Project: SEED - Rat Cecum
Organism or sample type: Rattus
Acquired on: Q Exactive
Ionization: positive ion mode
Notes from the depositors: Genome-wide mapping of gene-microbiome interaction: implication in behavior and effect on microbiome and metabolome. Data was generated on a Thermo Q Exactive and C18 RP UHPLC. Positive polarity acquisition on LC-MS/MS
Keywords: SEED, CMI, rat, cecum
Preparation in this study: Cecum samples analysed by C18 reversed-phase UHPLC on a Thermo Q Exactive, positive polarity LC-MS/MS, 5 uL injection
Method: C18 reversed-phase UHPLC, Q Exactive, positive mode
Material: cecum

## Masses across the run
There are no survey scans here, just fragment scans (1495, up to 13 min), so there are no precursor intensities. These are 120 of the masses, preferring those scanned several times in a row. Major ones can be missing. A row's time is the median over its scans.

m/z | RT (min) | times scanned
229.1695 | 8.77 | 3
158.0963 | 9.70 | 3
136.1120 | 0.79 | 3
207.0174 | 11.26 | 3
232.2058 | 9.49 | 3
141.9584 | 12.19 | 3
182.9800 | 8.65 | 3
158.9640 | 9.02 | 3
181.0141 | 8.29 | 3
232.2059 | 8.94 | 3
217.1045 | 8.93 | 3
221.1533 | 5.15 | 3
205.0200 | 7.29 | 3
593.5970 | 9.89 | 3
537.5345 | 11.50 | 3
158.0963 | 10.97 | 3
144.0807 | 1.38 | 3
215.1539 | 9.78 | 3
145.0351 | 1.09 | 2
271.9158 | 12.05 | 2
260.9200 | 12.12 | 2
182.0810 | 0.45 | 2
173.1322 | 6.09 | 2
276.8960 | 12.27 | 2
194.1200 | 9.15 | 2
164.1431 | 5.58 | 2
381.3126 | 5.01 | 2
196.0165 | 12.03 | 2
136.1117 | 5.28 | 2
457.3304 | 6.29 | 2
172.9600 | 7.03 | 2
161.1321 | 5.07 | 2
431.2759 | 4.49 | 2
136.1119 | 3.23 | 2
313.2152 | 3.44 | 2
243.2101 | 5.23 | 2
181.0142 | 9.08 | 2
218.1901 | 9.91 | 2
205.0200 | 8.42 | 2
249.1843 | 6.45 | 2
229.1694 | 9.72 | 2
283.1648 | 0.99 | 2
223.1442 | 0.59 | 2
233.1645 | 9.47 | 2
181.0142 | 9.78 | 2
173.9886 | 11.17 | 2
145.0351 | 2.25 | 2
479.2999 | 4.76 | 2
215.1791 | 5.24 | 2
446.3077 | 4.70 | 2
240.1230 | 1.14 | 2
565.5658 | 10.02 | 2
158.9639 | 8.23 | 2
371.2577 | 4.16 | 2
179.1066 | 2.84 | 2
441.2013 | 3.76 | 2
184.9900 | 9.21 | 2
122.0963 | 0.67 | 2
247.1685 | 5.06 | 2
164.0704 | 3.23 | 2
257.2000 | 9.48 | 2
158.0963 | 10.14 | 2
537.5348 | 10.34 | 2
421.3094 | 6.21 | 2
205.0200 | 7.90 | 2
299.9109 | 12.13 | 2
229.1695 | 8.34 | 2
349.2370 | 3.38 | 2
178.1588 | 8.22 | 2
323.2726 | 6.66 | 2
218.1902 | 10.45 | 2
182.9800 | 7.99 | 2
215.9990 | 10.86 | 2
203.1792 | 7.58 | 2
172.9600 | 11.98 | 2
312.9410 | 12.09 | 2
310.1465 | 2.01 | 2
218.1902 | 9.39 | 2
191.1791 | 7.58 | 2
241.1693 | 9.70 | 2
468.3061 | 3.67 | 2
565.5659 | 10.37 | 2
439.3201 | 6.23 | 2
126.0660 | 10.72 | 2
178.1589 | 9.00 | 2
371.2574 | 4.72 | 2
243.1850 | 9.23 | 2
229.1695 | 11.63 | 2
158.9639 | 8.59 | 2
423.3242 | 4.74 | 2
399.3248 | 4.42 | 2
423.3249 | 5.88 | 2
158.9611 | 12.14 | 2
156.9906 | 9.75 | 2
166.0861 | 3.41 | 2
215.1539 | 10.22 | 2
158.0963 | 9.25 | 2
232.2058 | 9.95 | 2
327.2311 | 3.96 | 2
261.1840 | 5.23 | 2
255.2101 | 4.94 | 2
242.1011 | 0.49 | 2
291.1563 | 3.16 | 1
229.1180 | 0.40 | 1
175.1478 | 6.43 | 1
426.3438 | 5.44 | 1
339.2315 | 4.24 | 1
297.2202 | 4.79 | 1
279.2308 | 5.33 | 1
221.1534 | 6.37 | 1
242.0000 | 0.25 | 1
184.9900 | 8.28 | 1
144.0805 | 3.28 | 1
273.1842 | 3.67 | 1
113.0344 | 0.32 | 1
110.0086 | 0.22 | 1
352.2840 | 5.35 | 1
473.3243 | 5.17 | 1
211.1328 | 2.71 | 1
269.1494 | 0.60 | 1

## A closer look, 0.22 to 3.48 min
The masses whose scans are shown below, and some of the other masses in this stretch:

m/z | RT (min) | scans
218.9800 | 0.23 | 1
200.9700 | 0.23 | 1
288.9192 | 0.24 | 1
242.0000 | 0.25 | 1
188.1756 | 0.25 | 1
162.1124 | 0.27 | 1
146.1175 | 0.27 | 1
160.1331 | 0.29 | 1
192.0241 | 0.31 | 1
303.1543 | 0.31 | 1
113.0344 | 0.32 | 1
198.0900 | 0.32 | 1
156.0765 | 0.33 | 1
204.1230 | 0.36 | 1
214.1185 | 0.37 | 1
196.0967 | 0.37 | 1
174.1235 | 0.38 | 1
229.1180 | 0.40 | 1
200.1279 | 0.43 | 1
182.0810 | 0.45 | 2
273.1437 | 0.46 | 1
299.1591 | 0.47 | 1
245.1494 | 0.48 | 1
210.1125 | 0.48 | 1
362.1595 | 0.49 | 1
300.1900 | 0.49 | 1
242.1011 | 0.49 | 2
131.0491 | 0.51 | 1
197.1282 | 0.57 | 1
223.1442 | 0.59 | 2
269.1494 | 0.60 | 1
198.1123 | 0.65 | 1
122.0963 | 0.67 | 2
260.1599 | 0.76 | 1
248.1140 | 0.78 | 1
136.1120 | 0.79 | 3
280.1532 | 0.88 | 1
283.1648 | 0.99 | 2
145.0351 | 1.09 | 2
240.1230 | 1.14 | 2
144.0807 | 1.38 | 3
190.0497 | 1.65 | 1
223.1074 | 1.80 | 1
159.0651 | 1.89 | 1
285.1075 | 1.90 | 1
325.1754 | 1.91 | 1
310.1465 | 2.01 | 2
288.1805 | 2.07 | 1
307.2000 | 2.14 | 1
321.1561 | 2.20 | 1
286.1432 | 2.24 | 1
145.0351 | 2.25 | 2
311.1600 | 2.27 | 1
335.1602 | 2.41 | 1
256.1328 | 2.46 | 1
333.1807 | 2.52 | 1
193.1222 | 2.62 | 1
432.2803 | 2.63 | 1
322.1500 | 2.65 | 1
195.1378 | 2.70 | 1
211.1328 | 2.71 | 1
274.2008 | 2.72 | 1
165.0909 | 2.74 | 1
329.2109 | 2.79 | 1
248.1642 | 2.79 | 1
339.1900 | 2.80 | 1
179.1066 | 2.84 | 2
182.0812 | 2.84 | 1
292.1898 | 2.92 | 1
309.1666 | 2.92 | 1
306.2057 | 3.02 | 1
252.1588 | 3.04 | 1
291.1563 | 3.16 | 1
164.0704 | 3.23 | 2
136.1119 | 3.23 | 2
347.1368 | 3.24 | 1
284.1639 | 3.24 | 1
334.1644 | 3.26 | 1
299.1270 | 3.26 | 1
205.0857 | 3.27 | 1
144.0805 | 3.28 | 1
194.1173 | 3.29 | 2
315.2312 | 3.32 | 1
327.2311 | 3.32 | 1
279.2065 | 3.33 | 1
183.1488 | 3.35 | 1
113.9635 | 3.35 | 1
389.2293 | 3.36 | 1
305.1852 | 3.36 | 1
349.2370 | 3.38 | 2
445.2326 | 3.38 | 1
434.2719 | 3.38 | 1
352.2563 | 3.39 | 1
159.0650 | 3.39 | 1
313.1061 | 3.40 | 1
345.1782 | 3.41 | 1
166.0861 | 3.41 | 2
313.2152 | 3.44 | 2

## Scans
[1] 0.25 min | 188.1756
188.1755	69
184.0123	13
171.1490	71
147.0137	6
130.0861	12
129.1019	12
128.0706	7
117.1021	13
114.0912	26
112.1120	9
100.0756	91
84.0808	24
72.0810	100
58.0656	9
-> N1-Acetylspermidine, C9H21N3O, [M+H]+, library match (level 2). SMILES CC(=O)NCCCNCCCCN Stereochemistry is not determined.
Assigned peaks:
188.1755 = C9H22N3O+ (precursor)
171.1490 = C9H19N2O+ (loss of NH3)
129.1019 = C6H13N2O+ from *CNCCCNC(C)=O
117.1021 = C5H13N2O+ from *NCCCNC(C)=O
114.0912 = C6H12NO+ (loss of C3H10N2)
112.1120 = C7H14N+ (loss of C2H8N2O)
100.0756 = C5H10NO+ from *CCCNC(C)=O
84.0808 = C5H10N+ (loss of C4H12N2O)
72.0810 = C4H10N+ from *CCCCN
58.0656 = C3H8N+ (loss of C6H14N2O)

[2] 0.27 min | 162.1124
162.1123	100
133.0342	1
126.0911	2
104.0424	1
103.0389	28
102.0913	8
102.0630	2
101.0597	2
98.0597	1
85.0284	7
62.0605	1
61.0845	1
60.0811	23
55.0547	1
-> Ion formula C7H16NO3+; adduct and structure open. Confidence 1.00.
Assigned peaks:
162.1123 = C7H16NO3+ (precursor)
126.0911 = C7H12NO+ (loss of 2 H2O)
103.0389 = C4H7O3+ (loss of C3H9N)
102.0913 = C5H12NO+ (loss of C2H4O2)
101.0597 = C5H9O2+ (loss of C2H7NO)
85.0284 = C4H5O2+
60.0811 = C3H10N+ (loss of C4H6O3)

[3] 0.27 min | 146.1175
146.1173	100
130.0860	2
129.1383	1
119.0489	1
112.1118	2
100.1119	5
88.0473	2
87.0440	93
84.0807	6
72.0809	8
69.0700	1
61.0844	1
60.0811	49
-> Ion formula C7H16NO2+; adduct and structure open. Confidence 1.00.
Assigned peaks:
146.1173 = C7H16NO2+ (precursor)
100.1119 = C6H14N+ (loss of CH2O2)
87.0440 = C4H7O2+ (loss of C3H9N)
84.0807 = C5H10N+ (loss of C2H6O2)
72.0809 = C4H10N+ (loss of C3H6O2)
60.0811 = C3H10N+ (loss of C4H6O2)

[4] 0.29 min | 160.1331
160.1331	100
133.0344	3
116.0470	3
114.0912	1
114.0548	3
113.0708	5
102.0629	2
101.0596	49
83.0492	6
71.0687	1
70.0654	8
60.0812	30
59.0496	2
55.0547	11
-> Ion formula C8H18NO2+; adduct and structure open. Confidence 1.00.
Assigned peaks:
160.1331 = C8H18NO2+ (precursor)
101.0596 = C5H9O2+ (loss of C3H9N)
83.0492 = C5H7O+
70.0654 = C4H8N+ (loss of C4H10O2)
60.0812 = C3H10N+ (loss of C5H8O2)
59.0496 = C3H7O+ (loss of C5H11NO)
55.0547 = C4H7+ (loss of C4H11NO2)

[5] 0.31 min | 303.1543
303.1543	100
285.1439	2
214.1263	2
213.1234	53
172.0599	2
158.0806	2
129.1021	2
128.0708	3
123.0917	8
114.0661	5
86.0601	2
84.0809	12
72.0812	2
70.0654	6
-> Best ion formula, uncertain: C13H23N2O6+. This ion alone may not settle the call. Confidence 0.77.
Assigned peaks:
303.1543 = C13H23N2O6+ (precursor)
213.1234 = C10H17N2O3+ (loss of C3H6O3)
128.0708 = C6H10NO2+ (loss of C7H13NO4)
123.0917 = C7H11N2+ (loss of C6H12O6)
84.0809 = C5H10N+
70.0654 = C4H8N+

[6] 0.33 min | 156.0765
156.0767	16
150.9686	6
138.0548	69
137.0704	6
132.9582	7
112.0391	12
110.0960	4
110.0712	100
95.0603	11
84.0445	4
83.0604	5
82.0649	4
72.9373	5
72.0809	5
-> C6H9N3O2, seen as [M+H]+; assigned to histidine, NC(Cc1c[nH]cn1)C(=O)O. Confidence 0.93.
Chance of each structure for C6H9N3O2 [M+H]+:
histidine, NC(Cc1c[nH]cn1)C(=O)O (0.93)
something else (0.07)
Assigned peaks:
156.0767 = C6H10N3O2+ (precursor)
112.0391 = C5H6NO2+ (loss of CH4N2)
110.0712 = C5H8N3+ histidine immonium
95.0603 = C5H7N2+ (loss of CH3NO2)
84.0445 = C4H6NO+ (loss of C2H4N2O)
83.0604 = C4H7N2+ from *Cc1c[nH]cn1
82.0649 = C5H8N+ (loss of CH2N2O2)
72.0809 = C4H10N+ (loss of C2N2O2)

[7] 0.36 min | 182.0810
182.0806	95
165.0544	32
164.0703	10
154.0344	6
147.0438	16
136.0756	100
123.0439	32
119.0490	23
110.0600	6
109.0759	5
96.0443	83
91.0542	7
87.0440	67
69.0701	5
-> C9H11NO3, seen as [M+H]+; assigned to Tyrosine, NC(Cc1ccc(O)cc1)C(=O)O. Confidence 0.90.
Chance of each structure for C9H11NO3 [M+H]+:
Tyrosine, NC(Cc1ccc(O)cc1)C(=O)O (0.90)
something else (0.10)
Assigned peaks:
182.0806 = C9H12NO3+ (precursor)
165.0544 = C9H9O3+ (loss of NH3)
164.0703 = C9H10NO2+ (loss of H2O)
147.0438 = C9H7O2+ (loss of H2O + NH3)
136.0756 = C8H10NO+ tyrosine immonium
123.0439 = C7H7O2+ (loss of C2H5NO)
119.0490 = C8H7O+ (loss of CH5NO2)
110.0600 = C6H8NO+ (loss of C3H4O2)
96.0443 = C5H6NO+ (loss of C4H6O2)
91.0542 = C7H7+ benzyl/tropylium
87.0440 = C4H7O2+ (loss of C5H5NO)
69.0701 = C5H9+ (loss of C4H3NO3)

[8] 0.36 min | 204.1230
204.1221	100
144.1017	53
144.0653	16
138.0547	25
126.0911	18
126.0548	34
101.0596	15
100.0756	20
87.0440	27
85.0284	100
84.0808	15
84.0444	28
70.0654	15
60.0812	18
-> Ion formula C9H18NO4+; adduct and structure open. Confidence 1.00.
Assigned peaks:
204.1221 = C9H18NO4+ (precursor)
144.1017 = C7H14NO2+ (loss of C2H4O2)
144.0653 = C6H10NO3+ (loss of C3H8O)
138.0547 = C7H8NO2+
126.0911 = C7H12NO+ (loss of C2H6O3)
126.0548 = C6H8NO2+
101.0596 = C5H9O2+ (loss of C4H9NO2)
100.0756 = C5H10NO+ (loss of C4H8O3)
87.0440 = C4H7O2+ (loss of C5H11NO2)
85.0284 = C4H5O2+ (loss of C5H13NO2)
84.0808 = C5H10N+ (loss of C4H8O4)
84.0444 = C4H6NO+ (loss of C5H12O3)
70.0654 = C4H8N+ (loss of C5H10O4)
60.0812 = C3H10N+ (loss of C6H8O4)

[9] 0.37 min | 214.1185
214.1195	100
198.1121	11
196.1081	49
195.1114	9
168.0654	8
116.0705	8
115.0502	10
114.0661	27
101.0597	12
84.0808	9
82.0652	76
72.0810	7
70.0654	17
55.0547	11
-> C9H16N3O3+; most likely C9H15N3O3 as [M+H]+. No structure assigned. Confidence 0.71.
Assigned peaks:
214.1195 = C9H16N3O3+ (precursor)
196.1081 = C9H14N3O2+ (loss of H2O)
168.0654 = C8H10NO3+ (loss of CH6N2)
115.0502 = C4H7N2O2+ (loss of C5H9NO)
114.0661 = C4H8N3O+ (loss of C5H8O2)
101.0597 = C5H9O2+ (loss of C4H7N3O)
84.0808 = C5H10N+ (loss of C4H6N2O3)
82.0652 = C5H8N+ (loss of C4H8N2O3)
72.0810 = C4H10N+ (loss of C5H6N2O3)
70.0654 = C4H8N+ (loss of C5H8N2O3)
55.0547 = C4H7+ (loss of C5H9N3O3)

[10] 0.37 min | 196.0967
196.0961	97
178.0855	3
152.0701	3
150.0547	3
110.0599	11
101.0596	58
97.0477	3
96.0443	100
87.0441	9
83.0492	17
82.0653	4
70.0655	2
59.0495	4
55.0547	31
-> Ion formula C10H14NO3+; adduct and structure open. Confidence 0.99.
Assigned peaks:
196.0961 = C10H14NO3+ (precursor)
110.0599 = C6H8NO+ (loss of C4H6O2)
101.0596 = C5H9O2+ (loss of C5H5NO)
96.0443 = C5H6NO+ (loss of C5H8O2)
87.0441 = C4H7O2+ (loss of C6H7NO)
83.0492 = C5H7O+ (loss of C5H7NO2)
55.0547 = C4H7+ (loss of C6H7NO3)

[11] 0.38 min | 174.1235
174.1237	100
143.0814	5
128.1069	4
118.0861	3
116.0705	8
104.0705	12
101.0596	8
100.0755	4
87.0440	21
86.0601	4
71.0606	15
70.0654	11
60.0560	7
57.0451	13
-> C7H16N3O2+; most likely C7H15N3O2 as [M+H]+. No structure assigned. Confidence 0.93. Likely class: Carboxylic acids and derivatives.
Chance of each structure for C7H15N3O2 [M+H]+:
CN=C(NC)NCCCC(=O)O (in silico) (0.21)
something else (0.79)
Assigned peaks:
174.1237 = C7H16N3O2+ (precursor)
143.0814 = C6H11N2O2+ (loss of CH5N)
118.0861 = C5H12NO2+ (loss of C2H4N2)
116.0705 = C5H10NO2+ (loss of C2H6N2)
104.0705 = C4H10NO2+ (loss of C3H6N2)
101.0596 = C5H9O2+ (loss of C2H7N3)
100.0755 = C5H10NO+ (loss of C2H6N2O)
87.0440 = C4H7O2+ (loss of C3H9N3)
86.0601 = C4H8NO+ (loss of C3H8N2O)
71.0606 = C3H7N2+ (loss of C4H9NO2)
70.0654 = C4H8N+ (loss of C3H8N2O2)
57.0451 = C2H5N2+ (loss of C5H11NO2)

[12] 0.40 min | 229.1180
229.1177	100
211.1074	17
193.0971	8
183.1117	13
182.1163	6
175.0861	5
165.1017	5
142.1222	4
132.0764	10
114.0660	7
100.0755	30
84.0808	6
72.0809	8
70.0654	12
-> Ion formula C10H17N2O4+; adduct and structure open. Confidence 0.99.
Assigned peaks:
229.1177 = C10H17N2O4+ (precursor)
211.1074 = C10H15N2O3+ (loss of H2O)
193.0971 = C10H13N2O2+ (loss of 2 H2O)
183.1117 = C9H15N2O2+ (loss of CH2O2)
175.0861 = C10H11N2O+ (loss of 3 H2O)
165.1017 = C9H13N2O+ (loss of CH2O2 + H2O)
142.1222 = C8H16NO+ (loss of C2HNO3)
100.0755 = C5H10NO+ (loss of C5H7NO3)
84.0808 = C5H10N+ (loss of C5H7NO4)
72.0809 = C4H10N+ (loss of C6H7NO4)
70.0654 = C4H8N+ (loss of C6H9NO4)

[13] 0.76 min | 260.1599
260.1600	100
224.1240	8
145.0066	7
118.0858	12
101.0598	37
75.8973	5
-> Best ion formula, uncertain: C11H22N3O4+. Confidence 0.71. Likely class: Carboxylic acids and derivatives.
Assigned peaks:
260.1600 = C11H22N3O4+ (precursor)
118.0858 = C5H12NO2+ (loss of C6H10N2O2)
101.0598 = C5H9O2+ (loss of C6H13N3O2)

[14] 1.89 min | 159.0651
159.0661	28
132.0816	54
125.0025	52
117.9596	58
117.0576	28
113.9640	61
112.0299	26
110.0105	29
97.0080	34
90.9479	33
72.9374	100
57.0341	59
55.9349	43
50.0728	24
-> Best ion formula, uncertain: C7H11O4+. A better scan would help confirm this.

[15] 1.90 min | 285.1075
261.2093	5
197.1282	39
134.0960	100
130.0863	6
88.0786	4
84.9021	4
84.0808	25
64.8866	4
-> Tentative formulas, best first: C12H17N2O6+ 0.79. The first would be C12H16N2O6 as [M+H]+. If C12H17N2O6+: fragment formulas: 197.1282 C10H17N2O2+, 134.0960 C9H12N+, 130.0863 C6H12NO2+, 84.0808 C5H10N+. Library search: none.

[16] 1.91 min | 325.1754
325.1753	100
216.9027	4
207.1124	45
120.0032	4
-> C16H25N2O5+; most likely C16H24N2O5 as [M+H]+. No structure assigned. A better scan would help confirm this. Confidence 0.78.
Chance of each structure for C16H24N2O5 [M+H]+:
COc1ccnc(N(CCCCC(=O)O)C(=O)OC(C)(C)C)c1 (0.10)
something else (0.90)
Assigned peaks:
325.1753 = C16H25N2O5+ (precursor)
207.1124 = C11H15N2O2+ (loss of C5H10O3)

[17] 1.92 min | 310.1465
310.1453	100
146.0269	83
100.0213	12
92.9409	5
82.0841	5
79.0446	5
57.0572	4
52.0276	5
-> Best ion formula, uncertain: C16H24NO3S+. A better scan would help confirm this. Confidence 0.80.
Chance of each structure for C16H23NO3S [M+H]+:
CCC(C)(C)c1ccc(OCC2NC(C(=O)O)CS2)cc1 (0.24)
Cc1ccc(C(C)(C)C)c(OCC2NC(C(=O)O)CS2)c1 (0.07)
something else (0.69)
Assigned peaks:
310.1453 = C16H24NO3S+ (precursor)
146.0269 = C5H8NO2S+ (loss of C11H16O)
100.0213 = C4H6NS+

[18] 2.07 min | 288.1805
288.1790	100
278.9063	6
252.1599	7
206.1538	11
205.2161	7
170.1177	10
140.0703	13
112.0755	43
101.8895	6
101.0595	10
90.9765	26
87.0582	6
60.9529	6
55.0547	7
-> Losses from the precursor: 2 H2O to 252.1599. Low-mass fragments fit 170.1177 C9H16NO2+, 140.0703 C7H10NO2+, 112.0755 C6H10NO+, 101.0595 C5H9O2+, 55.0547 C4H7+. Formula: undetermined. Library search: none.

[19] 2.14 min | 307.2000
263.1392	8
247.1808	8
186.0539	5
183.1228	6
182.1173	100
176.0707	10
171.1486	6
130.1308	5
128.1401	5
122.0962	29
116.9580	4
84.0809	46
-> Best ion formula, uncertain: C17H27N2O3+. A better scan would help confirm this. Confidence 0.59.
Assigned peaks:
263.1392 = C14H19N2O3+ (loss of C3H8)
247.1808 = C15H23N2O+ (loss of C2H4O2)
182.1173 = C10H16NO2+ (loss of C7H11NO)
176.0707 = C10H10NO2+ (loss of C7H17NO)
171.1486 = C9H19N2O+ (loss of C8H8O2)
122.0962 = C8H12N+ (loss of C9H15NO3)
84.0809 = C5H10N+

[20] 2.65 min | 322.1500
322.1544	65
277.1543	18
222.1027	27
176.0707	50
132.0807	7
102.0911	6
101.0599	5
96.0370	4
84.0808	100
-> Low-mass fragments fit 102.0911 C5H12NO+, 101.0599 C5H9O2+, 84.0808 C5H10N+. Commonly read as 84.0808 (lysine or pipecolate immonium), though other structures fit. Tentative formulas, best first: C13H24NO8+ 0.13. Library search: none.

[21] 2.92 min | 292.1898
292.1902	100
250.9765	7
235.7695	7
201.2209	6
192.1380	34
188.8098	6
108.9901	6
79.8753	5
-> C17H26NO3+; most likely C17H25NO3 as [M+H]+. No structure assigned.

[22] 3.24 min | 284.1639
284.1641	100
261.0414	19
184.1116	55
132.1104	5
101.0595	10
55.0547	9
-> C18H22NO2+; most likely C18H22NO2 as [M]+. No structure assigned. Confidence 0.83.
Chance of each structure for C18H22NO2 [M]+:
Cc1cc(-c2ccccc2)cc(C)[n+]1CCCCC(=O)O (in silico) (0.15)
something else (0.85)
Assigned peaks:
284.1641 = C18H22NO2+ (precursor)
184.1116 = C13H14N+ (loss of C5H8O2)
101.0595 = C5H9O2+ (loss of C13H13N)
55.0547 = C4H7+

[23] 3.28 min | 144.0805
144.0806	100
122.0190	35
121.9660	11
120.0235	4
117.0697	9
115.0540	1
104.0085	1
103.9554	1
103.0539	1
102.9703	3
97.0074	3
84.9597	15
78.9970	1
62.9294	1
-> Ion formula C10H10N+; adduct and structure open. Possibly formed in the source.

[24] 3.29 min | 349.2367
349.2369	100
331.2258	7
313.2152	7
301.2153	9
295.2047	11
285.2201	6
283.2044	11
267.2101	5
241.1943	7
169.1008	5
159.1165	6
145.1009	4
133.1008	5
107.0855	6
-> [M+H]+ of C21H32O4; best candidate, uncertain: Alfadolone, CC12CC(=O)C3C(CCC4CC(O)CCC43C)C1CCC2C(=O)CO. Confidence 0.61. Likely class: Steroids and steroid derivatives.
Chance of each structure for C21H32O4 [M+H]+:
Alfadolone, CC12CC(=O)C3C(CCC4CC(O)CCC43C)C1CCC2C(=O)CO (0.61)
CC(=O)C1(O)CCC2C3CCC4CC(O)CCC4(C)C3C(=O)CC21C (0.07)
CC12CCCCC1CCC1C2C2CC3(C(O)O2)C(C(=O)CO)CCC13 (0.05)
CC12CCC(O)CC1CCC1C2C(=O)CC2(C)C1CCC(=O)C2(C)O (0.04)
something else (0.23)
Assigned peaks:
349.2369 = C21H33O4+ (precursor)
331.2258 = C21H31O3+ (loss of H2O)
313.2152 = C21H29O2+ (loss of 2 H2O)
301.2153 = C20H29O2+ (loss of CH4O2)
295.2047 = C21H27O+ (loss of 3 H2O)
285.2201 = C20H29O+ (loss of CH2O2 + H2O)
283.2044 = C20H27O+
267.2101 = C20H27+
241.1943 = C18H25+ (loss of C3H8O4)
169.1008 = C13H13+
159.1165 = C12H15+ (loss of C9H18O4)
145.1009 = C11H13+
133.1008 = C10H13+
107.0855 = C8H11+

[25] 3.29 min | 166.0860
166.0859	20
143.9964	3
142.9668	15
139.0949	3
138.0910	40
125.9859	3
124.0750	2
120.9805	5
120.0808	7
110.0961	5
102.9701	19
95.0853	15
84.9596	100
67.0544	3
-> Ion formula C9H12NO2+; adduct and structure open. Much of the strong signal is not assigned to this ion.

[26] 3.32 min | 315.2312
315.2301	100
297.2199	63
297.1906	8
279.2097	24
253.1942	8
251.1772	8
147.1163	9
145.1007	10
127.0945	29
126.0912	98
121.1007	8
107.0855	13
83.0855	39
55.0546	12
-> Ion formula C21H31O2+; adduct and structure open. A better scan would help confirm this. Confidence 0.93.
Chance of each structure:
5beta-pregn-11-ene-3,20-dione, CC(=O)C1CCC2C3CCC4CC(=O)CCC4(C)C3C=CC12C as [M+H]+ (0.16)
CC12CCC(O)C=C1C=CC1C2CCC2(C)C1CCC21CCO1 as [M+H]+ (0.06)
CC(O)C1CCC2C3=CC=C4CC(O)CC(O)C4(C)C3CCC21C as [M+H-H2O]+ (0.04)
CC=C1C(=O)CC2C3CC=C4CC(O)CCC4(C)C3CCC12C as [M+H]+ (0.03)
CC(=O)C1CCC2C3CC(O)C4CC(O)CCC4(C)C3=CCC12C as [M+H-H2O]+ (0.03)
something else (0.68)
Assigned peaks:
315.2301 = C21H31O2+ (precursor)
297.2199 = C21H29O+ (loss of H2O)
279.2097 = C21H27+ (loss of 2 H2O)
253.1942 = C19H25+ (loss of C2H6O2)
147.1163 = C11H15+ (loss of C10H16O2)
145.1007 = C11H13+ (loss of C10H18O2)
121.1007 = C9H13+ (loss of C12H18O2)
107.0855 = C8H11+
83.0855 = C6H11+
55.0546 = C4H7+

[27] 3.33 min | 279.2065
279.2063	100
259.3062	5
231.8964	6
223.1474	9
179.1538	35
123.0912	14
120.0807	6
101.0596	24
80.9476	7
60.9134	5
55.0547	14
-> Best ion formula, uncertain: C16H27N2O2+. Confidence 0.87.
Assigned peaks:
279.2063 = C16H27N2O2+ (precursor)
179.1538 = C11H19N2+ (loss of C5H8O2)
123.0912 = C7H11N2+ (loss of C9H16O2)
120.0807 = C8H10N+ (loss of C8H17NO2)
101.0596 = C5H9O2+ (loss of C11H18N2)
55.0547 = C4H7+

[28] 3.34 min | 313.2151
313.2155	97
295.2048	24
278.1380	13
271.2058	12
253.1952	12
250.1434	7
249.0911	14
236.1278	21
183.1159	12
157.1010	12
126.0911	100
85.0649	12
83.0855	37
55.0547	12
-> Ion formula C21H29O2+; adduct and structure open.

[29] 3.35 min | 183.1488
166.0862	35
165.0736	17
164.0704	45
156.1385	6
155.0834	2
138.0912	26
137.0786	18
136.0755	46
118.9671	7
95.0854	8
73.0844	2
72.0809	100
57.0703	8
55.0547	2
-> Ion formula C10H19N2O+; adduct and structure open. Much of the strong signal is not assigned to this ion.

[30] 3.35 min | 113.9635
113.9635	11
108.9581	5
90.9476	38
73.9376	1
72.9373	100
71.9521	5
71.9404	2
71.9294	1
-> Likely inorganic or metal-containing ion. Confidence 0.80.

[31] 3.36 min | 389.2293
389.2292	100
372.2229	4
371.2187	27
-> [M+Na]+ of C21H34O5; best candidate, uncertain: Arbaprostil, CCCCCC(C)(O)C=CC1C(O)CC(=O)C1CC=CCCCC(=O)O. Confidence 0.65. Likely class: Fatty Acyls.
Chance of each structure for C21H34O5 [M+Na]+:
Arbaprostil, CCCCCC(C)(O)C=CC1C(O)CC(=O)C1CC=CCCCC(=O)O (0.65)
Prostaglandin E2 methyl ester, CCCCCC(O)C=CC1C(O)CC(=O)C1CC=CCCCC(=O)OC (0.04)
CCCCCC(O)C=CC1C(CCCCCCC(=O)O)=C(C=O)CC1O (0.03)
something else (0.28)
Assigned peaks:
389.2292 = C21H34NaO5+ (precursor)
371.2187 = C21H32NaO4+ (loss of H2O)

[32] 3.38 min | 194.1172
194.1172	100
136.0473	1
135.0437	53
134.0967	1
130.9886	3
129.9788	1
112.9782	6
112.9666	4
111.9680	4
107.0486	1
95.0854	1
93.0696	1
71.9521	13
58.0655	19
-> C11H16NO2+; most likely C11H16NO2 as [M]+. No structure assigned. Confidence 0.81.
Chance of each structure for C11H16NO2 [M]+:
(4-carboxyphenyl)methyl-trimethylazanium, C[N+](C)(C)Cc1ccc(C(=O)O)cc1 (0.48)
(3-carboxyphenyl)methyl-trimethylazanium, C[N+](C)(C)Cc1cccc(C(=O)O)c1 (0.03)
something else (0.49)
Assigned peaks:
194.1172 = C11H16NO2+ (precursor)
135.0437 = C8H7O2+ (loss of C3H9N)
58.0655 = C3H8N+ (loss of C8H8O2)

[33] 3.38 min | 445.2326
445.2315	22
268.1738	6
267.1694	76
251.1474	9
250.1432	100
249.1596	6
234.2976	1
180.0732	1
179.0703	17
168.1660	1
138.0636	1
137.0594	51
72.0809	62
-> [M+H]+ of C24H32N2O6; best candidate, uncertain: JBIR-94, COc1cc(CCC(=O)NCCCCNC(=O)CCc2ccc(O)c(OC)c2)ccc1O. Confidence 0.70. Likely class: Phenols.
Chance of each structure for C24H32N2O6 [M+H]+:
JBIR-94, COc1cc(CCC(=O)NCCCCNC(=O)CCc2ccc(O)c(OC)c2)ccc1O (0.70)
something else (0.30)
Assigned peaks:
445.2315 = C24H33N2O6+ (precursor)
267.1694 = C14H23N2O3+ (loss of C10H10O3)
250.1432 = C14H20NO3+ (loss of C10H13NO3)
249.1596 = C14H21N2O2+ (loss of C10H12O4)
179.0703 = C10H11O3+
137.0594 = C8H9O2+
72.0809 = C4H10N+

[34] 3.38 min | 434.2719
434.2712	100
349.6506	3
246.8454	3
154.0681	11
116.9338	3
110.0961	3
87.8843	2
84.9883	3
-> Low-mass fragments fit 110.0961 C7H12N+. Tentative formulas, best first: C25H40NO3S+ 0.09. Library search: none.

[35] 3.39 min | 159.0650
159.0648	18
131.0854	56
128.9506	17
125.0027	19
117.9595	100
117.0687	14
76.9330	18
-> Best ion formula, uncertain: C7H11O4+. A better scan would help confirm this.

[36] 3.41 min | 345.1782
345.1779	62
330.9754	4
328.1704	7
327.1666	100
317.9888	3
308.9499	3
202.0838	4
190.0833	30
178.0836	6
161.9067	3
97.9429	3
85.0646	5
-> Best ion formula, uncertain: C17H26N2NaO4+. This ion alone may not settle the call. Confidence 0.57.
Assigned peaks:
345.1779 = C17H26N2NaO4+ (precursor)
327.1666 = C17H24N2NaO3+ (loss of H2O)
202.0838 = C10H13NNaO2+ (loss of C7H13NO2)
190.0833 = C9H13NNaO2+ (loss of C8H13NO2)
178.0836 = C8H13NNaO2+ (loss of C9H13NO2)
85.0646 = C5H9O+

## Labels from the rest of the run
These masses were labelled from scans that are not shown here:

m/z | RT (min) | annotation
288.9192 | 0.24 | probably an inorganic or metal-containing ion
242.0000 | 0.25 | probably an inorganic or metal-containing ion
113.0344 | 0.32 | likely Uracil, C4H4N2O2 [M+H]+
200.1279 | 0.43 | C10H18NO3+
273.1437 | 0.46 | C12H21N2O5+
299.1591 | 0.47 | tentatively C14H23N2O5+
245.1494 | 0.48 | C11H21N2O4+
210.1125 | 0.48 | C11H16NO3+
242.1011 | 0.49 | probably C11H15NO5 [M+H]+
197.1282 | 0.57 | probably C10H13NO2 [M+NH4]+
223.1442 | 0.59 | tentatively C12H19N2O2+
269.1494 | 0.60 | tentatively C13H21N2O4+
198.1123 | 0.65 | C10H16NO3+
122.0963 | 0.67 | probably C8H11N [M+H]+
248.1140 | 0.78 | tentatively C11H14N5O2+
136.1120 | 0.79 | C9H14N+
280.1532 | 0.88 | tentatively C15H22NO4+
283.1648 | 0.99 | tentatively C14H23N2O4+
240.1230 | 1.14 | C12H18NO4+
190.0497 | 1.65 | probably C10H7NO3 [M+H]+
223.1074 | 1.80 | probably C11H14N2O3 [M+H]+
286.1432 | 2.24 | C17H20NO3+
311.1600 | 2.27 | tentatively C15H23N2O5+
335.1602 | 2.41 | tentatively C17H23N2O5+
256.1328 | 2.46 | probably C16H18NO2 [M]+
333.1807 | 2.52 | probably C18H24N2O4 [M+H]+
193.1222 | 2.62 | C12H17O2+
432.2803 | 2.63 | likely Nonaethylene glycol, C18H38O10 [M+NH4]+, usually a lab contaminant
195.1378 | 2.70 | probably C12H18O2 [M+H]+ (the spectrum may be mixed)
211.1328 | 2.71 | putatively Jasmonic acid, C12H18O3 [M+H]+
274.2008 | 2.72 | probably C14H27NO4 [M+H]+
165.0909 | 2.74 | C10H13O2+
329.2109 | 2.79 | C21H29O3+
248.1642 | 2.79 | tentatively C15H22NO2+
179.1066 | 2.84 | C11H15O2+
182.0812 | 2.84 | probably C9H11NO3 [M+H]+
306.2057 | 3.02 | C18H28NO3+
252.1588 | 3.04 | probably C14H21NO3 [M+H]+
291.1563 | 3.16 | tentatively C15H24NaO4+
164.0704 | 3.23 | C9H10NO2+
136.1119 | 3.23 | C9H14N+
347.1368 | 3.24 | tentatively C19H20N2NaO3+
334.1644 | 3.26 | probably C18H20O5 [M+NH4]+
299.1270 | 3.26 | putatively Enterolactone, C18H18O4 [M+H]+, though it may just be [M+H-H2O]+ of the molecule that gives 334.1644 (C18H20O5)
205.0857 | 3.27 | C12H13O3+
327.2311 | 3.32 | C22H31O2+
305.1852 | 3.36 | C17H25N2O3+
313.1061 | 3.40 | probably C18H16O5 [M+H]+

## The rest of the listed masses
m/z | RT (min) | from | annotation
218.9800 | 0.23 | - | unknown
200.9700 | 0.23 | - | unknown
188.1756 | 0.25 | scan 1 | putatively N1-Acetylspermidine, C9H21N3O [M+H]+
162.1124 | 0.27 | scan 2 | C7H16NO3+
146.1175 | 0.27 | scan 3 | C7H16NO2+
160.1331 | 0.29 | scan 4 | C8H18NO2+
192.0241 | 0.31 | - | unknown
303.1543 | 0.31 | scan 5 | tentatively C13H23N2O6+
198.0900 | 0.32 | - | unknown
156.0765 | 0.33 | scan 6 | histidine, C6H9N3O2 [M+H]+
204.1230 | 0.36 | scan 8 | C9H18NO4+
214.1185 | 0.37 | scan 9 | probably C9H15N3O3 [M+H]+
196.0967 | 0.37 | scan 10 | C10H14NO3+
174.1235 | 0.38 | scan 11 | probably C7H15N3O2 [M+H]+
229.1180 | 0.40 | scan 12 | C10H17N2O4+
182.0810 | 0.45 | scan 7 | Tyrosine, C9H11NO3 [M+H]+
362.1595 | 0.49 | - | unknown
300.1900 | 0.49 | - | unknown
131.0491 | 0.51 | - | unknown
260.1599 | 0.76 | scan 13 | tentatively C11H22N3O4+
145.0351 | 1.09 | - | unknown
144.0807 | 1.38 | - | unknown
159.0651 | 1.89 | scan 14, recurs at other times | tentatively C7H11O4+ (perhaps background, or a peak's tail)
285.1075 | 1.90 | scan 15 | unknown
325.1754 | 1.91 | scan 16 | probably C16H24N2O5 [M+H]+
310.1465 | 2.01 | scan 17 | tentatively C16H24NO3S+
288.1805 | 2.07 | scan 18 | unknown
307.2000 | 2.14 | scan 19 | tentatively C17H27N2O3+
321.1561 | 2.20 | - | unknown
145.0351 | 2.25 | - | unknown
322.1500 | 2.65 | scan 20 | unknown
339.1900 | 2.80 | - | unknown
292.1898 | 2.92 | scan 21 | probably C17H25NO3 [M+H]+
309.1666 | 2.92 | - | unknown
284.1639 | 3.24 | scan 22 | probably C18H22NO2 [M]+
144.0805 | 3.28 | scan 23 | probably C10H10N+
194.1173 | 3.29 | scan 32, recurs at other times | probably C11H16NO2 [M]+ (perhaps background, or a peak's tail)
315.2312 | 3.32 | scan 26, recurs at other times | probably C21H31O2+ (perhaps background, or a peak's tail)
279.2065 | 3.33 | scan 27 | tentatively C16H27N2O2+
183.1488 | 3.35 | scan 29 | probably C10H19N2O+ (the spectrum may be mixed)
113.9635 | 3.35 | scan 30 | probably an inorganic or metal-containing ion
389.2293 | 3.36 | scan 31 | tentatively Arbaprostil, C21H34O5 [M+Na]+
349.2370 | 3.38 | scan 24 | tentatively Alfadolone, C21H32O4 [M+H]+
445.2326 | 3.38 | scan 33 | tentatively JBIR-94, C24H32N2O6 [M+H]+
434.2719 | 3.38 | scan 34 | unknown
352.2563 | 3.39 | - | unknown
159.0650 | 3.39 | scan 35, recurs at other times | tentatively C7H11O4+ (perhaps background, or a peak's tail)
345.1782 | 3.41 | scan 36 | tentatively C17H26N2NaO4+
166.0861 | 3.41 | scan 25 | probably C9H12NO2+ (the spectrum may be mixed)
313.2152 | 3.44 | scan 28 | probably C21H29O2+